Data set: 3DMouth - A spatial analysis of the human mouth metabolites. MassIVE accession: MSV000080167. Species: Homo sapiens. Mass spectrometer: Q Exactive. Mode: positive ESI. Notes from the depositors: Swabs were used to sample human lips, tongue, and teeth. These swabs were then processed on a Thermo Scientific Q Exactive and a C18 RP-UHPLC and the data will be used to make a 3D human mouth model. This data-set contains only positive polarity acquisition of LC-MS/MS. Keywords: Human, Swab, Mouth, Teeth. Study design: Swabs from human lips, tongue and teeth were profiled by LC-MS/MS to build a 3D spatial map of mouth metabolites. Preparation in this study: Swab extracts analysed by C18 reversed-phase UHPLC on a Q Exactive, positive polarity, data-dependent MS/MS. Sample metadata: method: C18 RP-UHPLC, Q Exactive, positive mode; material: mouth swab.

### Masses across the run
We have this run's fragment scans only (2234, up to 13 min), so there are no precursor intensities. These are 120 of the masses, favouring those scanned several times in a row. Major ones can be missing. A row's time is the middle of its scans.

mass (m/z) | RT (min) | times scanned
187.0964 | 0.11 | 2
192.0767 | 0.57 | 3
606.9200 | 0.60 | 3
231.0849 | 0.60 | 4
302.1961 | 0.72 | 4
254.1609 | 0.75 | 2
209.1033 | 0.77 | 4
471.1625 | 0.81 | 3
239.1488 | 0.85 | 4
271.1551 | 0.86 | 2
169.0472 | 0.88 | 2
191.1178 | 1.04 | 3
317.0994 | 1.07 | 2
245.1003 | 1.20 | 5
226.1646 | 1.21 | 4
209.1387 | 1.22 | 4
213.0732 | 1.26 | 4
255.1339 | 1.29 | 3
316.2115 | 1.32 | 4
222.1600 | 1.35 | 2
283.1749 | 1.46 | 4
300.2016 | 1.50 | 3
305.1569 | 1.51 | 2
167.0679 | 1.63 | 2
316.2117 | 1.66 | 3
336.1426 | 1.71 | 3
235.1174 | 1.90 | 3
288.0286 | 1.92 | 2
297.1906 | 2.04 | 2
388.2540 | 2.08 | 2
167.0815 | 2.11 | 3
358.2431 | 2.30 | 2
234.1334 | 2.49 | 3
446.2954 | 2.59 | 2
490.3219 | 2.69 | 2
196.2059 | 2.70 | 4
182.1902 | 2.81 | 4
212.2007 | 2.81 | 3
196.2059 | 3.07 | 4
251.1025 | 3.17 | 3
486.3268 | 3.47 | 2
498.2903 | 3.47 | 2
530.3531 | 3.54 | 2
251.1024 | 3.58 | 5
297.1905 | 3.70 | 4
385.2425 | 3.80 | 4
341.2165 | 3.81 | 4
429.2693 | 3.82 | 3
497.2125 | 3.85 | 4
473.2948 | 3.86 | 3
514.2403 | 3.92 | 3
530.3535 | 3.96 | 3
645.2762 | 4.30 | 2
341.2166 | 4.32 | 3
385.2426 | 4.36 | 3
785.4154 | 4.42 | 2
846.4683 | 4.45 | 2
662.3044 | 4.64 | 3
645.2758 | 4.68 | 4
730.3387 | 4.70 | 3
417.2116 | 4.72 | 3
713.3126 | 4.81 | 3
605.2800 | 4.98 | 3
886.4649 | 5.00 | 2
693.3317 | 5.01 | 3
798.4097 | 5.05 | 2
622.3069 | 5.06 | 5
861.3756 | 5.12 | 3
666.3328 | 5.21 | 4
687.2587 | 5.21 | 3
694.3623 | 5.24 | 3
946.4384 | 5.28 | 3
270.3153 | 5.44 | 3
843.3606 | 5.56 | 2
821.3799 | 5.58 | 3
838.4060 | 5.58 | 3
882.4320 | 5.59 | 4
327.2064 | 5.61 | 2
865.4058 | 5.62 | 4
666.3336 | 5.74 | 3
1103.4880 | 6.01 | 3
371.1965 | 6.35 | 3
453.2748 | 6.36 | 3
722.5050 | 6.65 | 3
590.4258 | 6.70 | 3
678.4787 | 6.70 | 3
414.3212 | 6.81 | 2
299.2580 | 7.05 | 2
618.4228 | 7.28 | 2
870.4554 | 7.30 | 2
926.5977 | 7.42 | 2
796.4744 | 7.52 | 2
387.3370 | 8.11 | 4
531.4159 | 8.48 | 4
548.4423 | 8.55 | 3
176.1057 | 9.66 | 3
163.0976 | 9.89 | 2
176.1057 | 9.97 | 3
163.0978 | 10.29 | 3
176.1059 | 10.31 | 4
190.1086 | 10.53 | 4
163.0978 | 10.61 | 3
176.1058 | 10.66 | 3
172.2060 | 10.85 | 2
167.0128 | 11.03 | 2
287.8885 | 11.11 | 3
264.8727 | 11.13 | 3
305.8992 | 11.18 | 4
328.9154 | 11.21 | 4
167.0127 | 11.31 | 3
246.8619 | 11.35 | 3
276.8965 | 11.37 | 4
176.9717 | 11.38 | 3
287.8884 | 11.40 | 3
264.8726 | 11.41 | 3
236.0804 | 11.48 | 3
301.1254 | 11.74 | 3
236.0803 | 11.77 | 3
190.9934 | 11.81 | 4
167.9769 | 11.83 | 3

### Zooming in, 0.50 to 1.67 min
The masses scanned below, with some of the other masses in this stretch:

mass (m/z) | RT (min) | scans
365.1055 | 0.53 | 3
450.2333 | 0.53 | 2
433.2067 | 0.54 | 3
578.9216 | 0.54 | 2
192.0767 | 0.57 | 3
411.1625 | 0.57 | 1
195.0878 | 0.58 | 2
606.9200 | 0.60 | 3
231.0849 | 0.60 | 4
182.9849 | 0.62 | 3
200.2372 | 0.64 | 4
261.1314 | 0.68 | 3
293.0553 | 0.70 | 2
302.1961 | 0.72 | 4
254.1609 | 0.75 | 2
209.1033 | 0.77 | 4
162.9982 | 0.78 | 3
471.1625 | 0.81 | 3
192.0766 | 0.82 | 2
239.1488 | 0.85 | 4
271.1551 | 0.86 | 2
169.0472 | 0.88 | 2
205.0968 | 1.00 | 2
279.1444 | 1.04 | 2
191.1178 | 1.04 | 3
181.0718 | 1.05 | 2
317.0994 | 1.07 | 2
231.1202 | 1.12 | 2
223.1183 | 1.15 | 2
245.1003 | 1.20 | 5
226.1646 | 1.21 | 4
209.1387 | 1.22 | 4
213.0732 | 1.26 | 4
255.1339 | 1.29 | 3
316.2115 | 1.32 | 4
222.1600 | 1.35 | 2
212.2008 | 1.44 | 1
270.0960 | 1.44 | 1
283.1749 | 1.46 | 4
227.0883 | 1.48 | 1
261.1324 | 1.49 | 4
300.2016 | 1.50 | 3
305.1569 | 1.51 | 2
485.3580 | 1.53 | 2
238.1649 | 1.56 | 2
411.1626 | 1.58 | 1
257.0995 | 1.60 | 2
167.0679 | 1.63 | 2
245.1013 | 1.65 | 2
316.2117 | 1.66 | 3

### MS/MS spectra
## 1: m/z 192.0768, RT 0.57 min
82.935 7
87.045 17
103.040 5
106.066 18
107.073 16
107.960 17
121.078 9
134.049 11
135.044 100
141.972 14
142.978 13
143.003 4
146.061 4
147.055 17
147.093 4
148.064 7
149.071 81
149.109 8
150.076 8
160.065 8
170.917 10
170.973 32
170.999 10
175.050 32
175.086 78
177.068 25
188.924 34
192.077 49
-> Ion C9H10N3O2+, likely [M+H]+ of C9H9N3O2; structure open.
Peaks: 87.045 C4H7O2+ (loss of C5H3N3) | 106.066 C7H8N+ (loss of C2H2N2O2) | 107.073 C7H9N+• | 135.044 C8H7O2+ (loss of CH3N3) | 147.055 C8H7N2O+ (loss of CH3NO) | 149.071 C8H9N2O+ (loss of HNCO) | 175.050 C9H7N2O2+ (loss of NH3) | 192.077 precursor

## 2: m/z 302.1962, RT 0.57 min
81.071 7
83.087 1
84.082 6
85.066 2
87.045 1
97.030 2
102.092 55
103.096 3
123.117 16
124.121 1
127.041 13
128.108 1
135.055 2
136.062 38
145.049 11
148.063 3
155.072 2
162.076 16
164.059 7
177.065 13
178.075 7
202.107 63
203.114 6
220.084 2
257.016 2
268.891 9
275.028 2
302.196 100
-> Ion C15H28NO5+, likely [M+H]+ of C15H27NO5; structure open. This scan alone may not settle the call.
Possible structures for C15H27NO5 [M+H]+ (probability): CC1(C)CC(O)CC(C)(C)N1CCOC(=O)CCC(=O)O (42%) | none of these (58%)
Peaks: 81.071 C6H9+ | 84.082 C5H10N+ | 102.092 C5H12NO+ | 123.117 C9H15+ (loss of C6H13NO5) | 136.062 C4H10NO4+ (loss of C11H18O) | 145.049 C6H9O4+ (loss of C9H19NO) | 162.076 C6H12NO4+ (loss of C9H16O) | 202.107 C9H16NO4+ (loss of C6H12O) | 302.196 precursor

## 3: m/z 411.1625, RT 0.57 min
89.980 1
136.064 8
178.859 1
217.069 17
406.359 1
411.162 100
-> [M+Na]+ of C18H28O9; best candidate, uncertain: 1,4,7,14,17-pentaoxacyclotricosane-8,13,18,23-tetrone, O=C1CCCCC(=O)OCCOC(=O)CCCCC(=O)OCCOCCO1. This ion alone may not settle the call.
Peaks: 217.069 C7H14NaO6+ (loss of C11H14O3) | 411.162 precursor

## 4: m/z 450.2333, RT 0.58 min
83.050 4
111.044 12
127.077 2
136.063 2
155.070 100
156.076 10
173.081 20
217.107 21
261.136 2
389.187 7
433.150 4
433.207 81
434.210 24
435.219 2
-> Likely 1,4,7,14,17,20-hexaoxacyclohexacosane-8,13,21,26-tetrone, O=C1CCCCC(=O)OCCOCCOC(=O)CCCCC(=O)OCCOCCO1 (C20H32O10, [M+NH4]+). Likely class: Carboxylic acids and derivatives.
Possible structures for C20H32O10 [M+NH4]+ (probability): 1,4,7,14,17,20-hexaoxacyclohexacosane-8,13,21,26-tetrone, O=C1CCCCC(=O)OCCOCCOC(=O)CCCCC(=O)OCCOCCO1 (74%) | none of these (26%)
Peaks: 111.044 C6H7O2+ | 217.107 C10H17O5+ | 433.207 C20H33O10+ (loss of NH3)

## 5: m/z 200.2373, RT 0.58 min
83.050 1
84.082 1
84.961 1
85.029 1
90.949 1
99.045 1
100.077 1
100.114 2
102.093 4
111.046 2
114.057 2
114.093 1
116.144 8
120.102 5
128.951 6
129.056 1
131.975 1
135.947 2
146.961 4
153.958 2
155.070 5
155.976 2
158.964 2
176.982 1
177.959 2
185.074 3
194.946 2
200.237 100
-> Ion formula C13H30N+; adduct and structure open.

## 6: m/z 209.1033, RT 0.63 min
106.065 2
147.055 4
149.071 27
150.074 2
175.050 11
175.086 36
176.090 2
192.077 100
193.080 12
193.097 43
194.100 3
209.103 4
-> Ion C9H13N4O2+, likely [M+H]+ of C9H12N4O2; structure open.
Possible structures for C9H12N4O2 [M+H]+ (probability): [3-(carbamoylamino)-4-methylphenyl]urea, Cc1ccc(NC(N)=O)cc1NC(N)=O (41%) | [3-(carbamoylamino)-2-methylphenyl]urea, Cc1c(NC(N)=O)cccc1NC(N)=O (3%) | none of these (56%)
Peaks: 147.055 C8H7N2O+ (loss of CH6N2O) | 149.071 C8H9N2O+ (loss of CH4N2O) | 192.077 C9H10N3O2+ (loss of NH3) | 209.103 precursor

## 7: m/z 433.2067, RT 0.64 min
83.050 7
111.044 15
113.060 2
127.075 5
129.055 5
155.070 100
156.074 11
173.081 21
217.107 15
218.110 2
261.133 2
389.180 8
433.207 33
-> [M+H]+ of C20H32O10; best candidate, uncertain: 1,4,7,14,17,20-hexaoxacyclohexacosane-8,13,21,26-tetrone, O=C1CCCCC(=O)OCCOCCOC(=O)CCCCC(=O)OCCOCCO1. Likely class: Carboxylic acids and derivatives.
Possible structures for C20H32O10 [M+H]+ (probability): 1,4,7,14,17,20-hexaoxacyclohexacosane-8,13,21,26-tetrone, O=C1CCCCC(=O)OCCOCCOC(=O)CCCCC(=O)OCCOCCO1 (67%) | none of these (33%)
Peaks: 83.050 C5H7O+ | 111.044 C6H7O2+ | 127.075 C7H11O2+ | 129.055 C6H9O3+ | 217.107 C10H17O5+ | 389.180 C18H29O9+ (loss of C2H4O) | 433.207 precursor

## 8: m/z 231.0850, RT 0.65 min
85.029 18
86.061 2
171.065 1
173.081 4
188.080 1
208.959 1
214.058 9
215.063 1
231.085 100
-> Ion C9H12N4NaO2+, likely [M+Na]+ of C9H12N4O2; structure open. This scan alone may not settle the call.
Peaks: 85.029 C4H5O2+ (loss of C5H7N4Na) | 86.061 C4H8NO+ (loss of C5H4N3NaO) | 188.080 C8H11N3NaO+ (loss of HNCO) | 214.058 C9H9N3NaO2+ (loss of NH3) | 231.085 precursor

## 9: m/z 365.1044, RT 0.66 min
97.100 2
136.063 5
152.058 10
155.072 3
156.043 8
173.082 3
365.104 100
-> Tentative composition C12H22NaO11+. This scan alone may not settle the call.

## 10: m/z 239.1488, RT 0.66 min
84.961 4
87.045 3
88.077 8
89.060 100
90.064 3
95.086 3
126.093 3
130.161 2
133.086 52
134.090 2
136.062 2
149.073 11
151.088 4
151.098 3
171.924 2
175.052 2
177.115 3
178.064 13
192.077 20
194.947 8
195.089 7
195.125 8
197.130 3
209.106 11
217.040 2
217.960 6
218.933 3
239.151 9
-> [M+H]+ of C10H22O6; probably pentaethylene glycol, OCCOCCOCCOCCOCCO or a near isomer. Likely class: Organooxygen compounds.
Possible structures for C10H22O6 [M+H]+ (probability): pentaethylene glycol, OCCOCCOCCOCCOCCO (43%) | none of these (57%)
Peaks: 89.060 C4H9O2+ (loss of C6H14O4) | 239.151 precursor

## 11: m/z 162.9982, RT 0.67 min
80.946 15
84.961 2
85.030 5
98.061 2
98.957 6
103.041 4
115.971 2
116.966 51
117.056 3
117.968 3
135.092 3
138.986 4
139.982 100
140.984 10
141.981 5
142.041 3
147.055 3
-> Likely inorganic or metal-containing ion.

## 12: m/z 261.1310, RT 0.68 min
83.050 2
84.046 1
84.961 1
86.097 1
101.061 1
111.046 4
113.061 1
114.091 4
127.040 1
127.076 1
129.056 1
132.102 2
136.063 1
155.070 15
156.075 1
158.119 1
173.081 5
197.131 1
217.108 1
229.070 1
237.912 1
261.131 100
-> [M+Na]+ of C10H22O6; probably pentaethylene glycol, OCCOCCOCCOCCOCCO or a near isomer. This ion alone may not settle the call.
Peaks: 83.050 C5H7O+ | 101.061 C5H9O2+ | 127.076 C7H11O2+ | 261.131 precursor

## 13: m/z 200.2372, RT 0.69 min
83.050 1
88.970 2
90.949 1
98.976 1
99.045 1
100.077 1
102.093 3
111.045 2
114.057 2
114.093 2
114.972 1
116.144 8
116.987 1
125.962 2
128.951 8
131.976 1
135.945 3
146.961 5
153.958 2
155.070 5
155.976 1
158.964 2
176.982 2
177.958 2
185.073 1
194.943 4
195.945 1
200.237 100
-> Tentative composition C13H30N+.

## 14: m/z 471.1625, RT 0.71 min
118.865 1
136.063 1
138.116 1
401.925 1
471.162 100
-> Ion formula C20H32KO10+; adduct and structure open. This ion alone may not settle the call.

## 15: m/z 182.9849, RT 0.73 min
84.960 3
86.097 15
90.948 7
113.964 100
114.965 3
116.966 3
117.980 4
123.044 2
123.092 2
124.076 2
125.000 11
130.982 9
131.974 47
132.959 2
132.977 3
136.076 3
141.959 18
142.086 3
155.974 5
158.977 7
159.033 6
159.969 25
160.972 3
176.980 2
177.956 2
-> Likely inorganic or metal-containing ion.

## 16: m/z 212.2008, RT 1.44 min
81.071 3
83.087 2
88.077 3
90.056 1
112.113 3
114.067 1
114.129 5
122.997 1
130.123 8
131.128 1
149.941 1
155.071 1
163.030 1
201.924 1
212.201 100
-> Ion C13H26NO+, likely [M+H]+ of C13H25NO; structure open. This scan alone may not settle the call.
Possible structures for C13H25NO [M+H]+ (probability): N-cyclohexyl-N,4-dimethylpentanamide, CC(C)CCC(=O)N(C)C1CCCCC1 (10%) | none of these (90%)
Peaks: 81.071 C6H9+ (loss of C7H17NO) | 83.087 C6H11+ (loss of C7H15NO) | 112.113 C7H14N+ (loss of C6H12O) | 130.123 C7H16NO+ (loss of C6H10) | 212.201 precursor

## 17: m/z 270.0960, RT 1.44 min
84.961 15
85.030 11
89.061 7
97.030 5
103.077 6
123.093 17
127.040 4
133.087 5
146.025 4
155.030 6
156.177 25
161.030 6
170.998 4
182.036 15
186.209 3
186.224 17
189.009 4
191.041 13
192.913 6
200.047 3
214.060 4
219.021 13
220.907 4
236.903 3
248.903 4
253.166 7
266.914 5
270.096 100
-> Fragments with one fitting formula: 127.040 C6H7O3+, 103.077 C5H11O2+, 97.030 C5H5O2+, 89.061 C4H9O2+, 85.030 C4H5O2+. Often a marker: 89.061 (polyethylene glycol unit); isomers are possible.

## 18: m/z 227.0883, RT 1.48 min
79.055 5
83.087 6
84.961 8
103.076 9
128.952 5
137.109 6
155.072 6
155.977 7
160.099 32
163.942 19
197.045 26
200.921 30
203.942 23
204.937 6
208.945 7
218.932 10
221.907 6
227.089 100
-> Likely inorganic or metal-containing ion.

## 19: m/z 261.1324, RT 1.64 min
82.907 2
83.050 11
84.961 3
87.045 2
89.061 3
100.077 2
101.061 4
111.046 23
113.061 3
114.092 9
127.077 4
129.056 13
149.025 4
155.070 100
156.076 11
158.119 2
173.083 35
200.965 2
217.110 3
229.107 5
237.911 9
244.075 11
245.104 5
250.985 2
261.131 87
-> Probably not a sample metabolite as such: magnesium adduct ion, MgC12H19N3O2+.

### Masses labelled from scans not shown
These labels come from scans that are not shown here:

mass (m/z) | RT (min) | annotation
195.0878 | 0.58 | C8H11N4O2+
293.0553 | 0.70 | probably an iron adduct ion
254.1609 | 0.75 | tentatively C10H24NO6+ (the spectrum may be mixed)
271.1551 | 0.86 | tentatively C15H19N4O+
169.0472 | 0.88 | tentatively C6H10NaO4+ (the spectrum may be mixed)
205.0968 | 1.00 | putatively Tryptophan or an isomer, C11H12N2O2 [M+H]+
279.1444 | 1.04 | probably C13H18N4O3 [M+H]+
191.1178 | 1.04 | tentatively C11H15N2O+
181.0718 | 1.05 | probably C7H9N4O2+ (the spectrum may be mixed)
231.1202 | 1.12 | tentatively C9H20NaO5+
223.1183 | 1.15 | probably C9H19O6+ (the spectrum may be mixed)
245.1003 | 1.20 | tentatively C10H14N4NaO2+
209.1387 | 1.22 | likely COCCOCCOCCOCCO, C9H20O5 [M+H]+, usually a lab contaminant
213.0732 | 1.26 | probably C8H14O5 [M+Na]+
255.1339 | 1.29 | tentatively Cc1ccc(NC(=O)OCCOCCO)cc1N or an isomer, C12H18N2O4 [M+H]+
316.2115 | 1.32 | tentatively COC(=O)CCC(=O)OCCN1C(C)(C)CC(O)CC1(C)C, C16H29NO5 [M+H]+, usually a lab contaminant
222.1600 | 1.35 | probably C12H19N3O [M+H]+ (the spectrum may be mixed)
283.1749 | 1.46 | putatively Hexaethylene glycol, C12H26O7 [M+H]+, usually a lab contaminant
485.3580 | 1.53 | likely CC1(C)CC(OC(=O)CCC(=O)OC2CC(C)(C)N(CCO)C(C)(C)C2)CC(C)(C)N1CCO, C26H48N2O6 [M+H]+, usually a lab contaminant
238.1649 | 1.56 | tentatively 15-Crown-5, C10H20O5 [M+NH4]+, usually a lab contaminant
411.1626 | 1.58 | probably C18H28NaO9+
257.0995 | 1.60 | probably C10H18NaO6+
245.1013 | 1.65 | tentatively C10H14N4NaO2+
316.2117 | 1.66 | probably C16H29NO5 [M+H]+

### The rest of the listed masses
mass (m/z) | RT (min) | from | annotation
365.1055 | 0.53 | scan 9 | tentatively C12H22NaO11+
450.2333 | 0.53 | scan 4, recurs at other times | likely 1,4,7,14,17,20-hexaoxacyclohexacosane-8,13,21,26-tetrone, C20H32O10 [M+NH4]+, usually a lab contaminant (perhaps background, or a peak's tail)
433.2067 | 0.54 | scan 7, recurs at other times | tentatively 1,4,7,14,17,20-hexaoxacyclohexacosane-8,13,21,26-tetrone, C20H32O10 [M+H]+, usually a lab contaminant (perhaps background, or a peak's tail)
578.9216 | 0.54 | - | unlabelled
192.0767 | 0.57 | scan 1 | probably C9H9N3O2 [M+H]+
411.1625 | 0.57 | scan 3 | tentatively 1,4,7,14,17-pentaoxacyclotricosane-8,13,18,23-tetrone, C18H28O9 [M+Na]+, usually a lab contaminant
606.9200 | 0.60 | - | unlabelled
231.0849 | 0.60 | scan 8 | probably C9H12N4O2 [M+Na]+
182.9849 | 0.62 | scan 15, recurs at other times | probably an inorganic or metal-containing ion (perhaps background, or a peak's tail)
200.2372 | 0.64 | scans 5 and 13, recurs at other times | probably C13H30N+ (perhaps background, or a peak's tail)
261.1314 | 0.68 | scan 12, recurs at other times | likely pentaethylene glycol or an isomer, C10H22O6 [M+Na]+, usually a lab contaminant (perhaps background, or a peak's tail)
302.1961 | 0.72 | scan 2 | probably C15H27NO5 [M+H]+
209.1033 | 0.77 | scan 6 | probably C9H12N4O2 [M+H]+
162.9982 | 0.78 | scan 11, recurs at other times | probably an inorganic or metal-containing ion (perhaps background, or a peak's tail)
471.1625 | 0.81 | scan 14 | probably C20H32KO10+
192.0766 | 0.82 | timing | probably [M+H-NH3]+ of the molecule that gives 209.1033 (C9H12N4O2)
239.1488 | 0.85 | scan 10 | likely pentaethylene glycol or an isomer, C10H22O6 [M+H]+, usually a lab contaminant
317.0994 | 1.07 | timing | probably [M+K]+ of the molecule that gives 279.1444 (C13H18N4O3)
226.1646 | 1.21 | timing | probably [M+NH4]+ of the molecule that gives 209.1387 (likely COCCOCCOCCOCCO), usually a lab contaminant
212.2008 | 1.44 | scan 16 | probably C13H25NO [M+H]+
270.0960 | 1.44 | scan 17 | unlabelled
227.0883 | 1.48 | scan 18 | probably an inorganic or metal-containing ion
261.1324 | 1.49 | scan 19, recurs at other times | probably a magnesium adduct ion (perhaps background, or a peak's tail)
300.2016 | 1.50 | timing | probably [M+NH4]+ of the molecule that gives 283.1749 (putatively Hexaethylene glycol), usually a lab contaminant
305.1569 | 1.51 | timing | probably [M+Na]+ of the molecule that gives 283.1749 (putatively Hexaethylene glycol), usually a lab contaminant
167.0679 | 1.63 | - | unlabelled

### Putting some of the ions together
- At 0.77 min, 2 masses probably come from one molecule, C9H12N4O2: 209.1033 [M+H]+ and 192.0766 [M+H-NH3]+.
- At 1.04 min, 2 masses probably come from one molecule, C13H18N4O3: 279.1444 [M+H]+ and 317.0994 [M+K]+.
- At 1.22 min, 2 masses probably come from one molecule, likely COCCOCCOCCOCCO (C9H20O5), usually a lab contaminant: 209.1387 [M+H]+ and 226.1646 [M+NH4]+.
- At 1.46 min, 3 masses probably come from one molecule, putatively Hexaethylene glycol (C12H26O7), usually a lab contaminant: 283.1749 [M+H]+, 305.1569 [M+Na]+ and 300.2016 [M+NH4]+.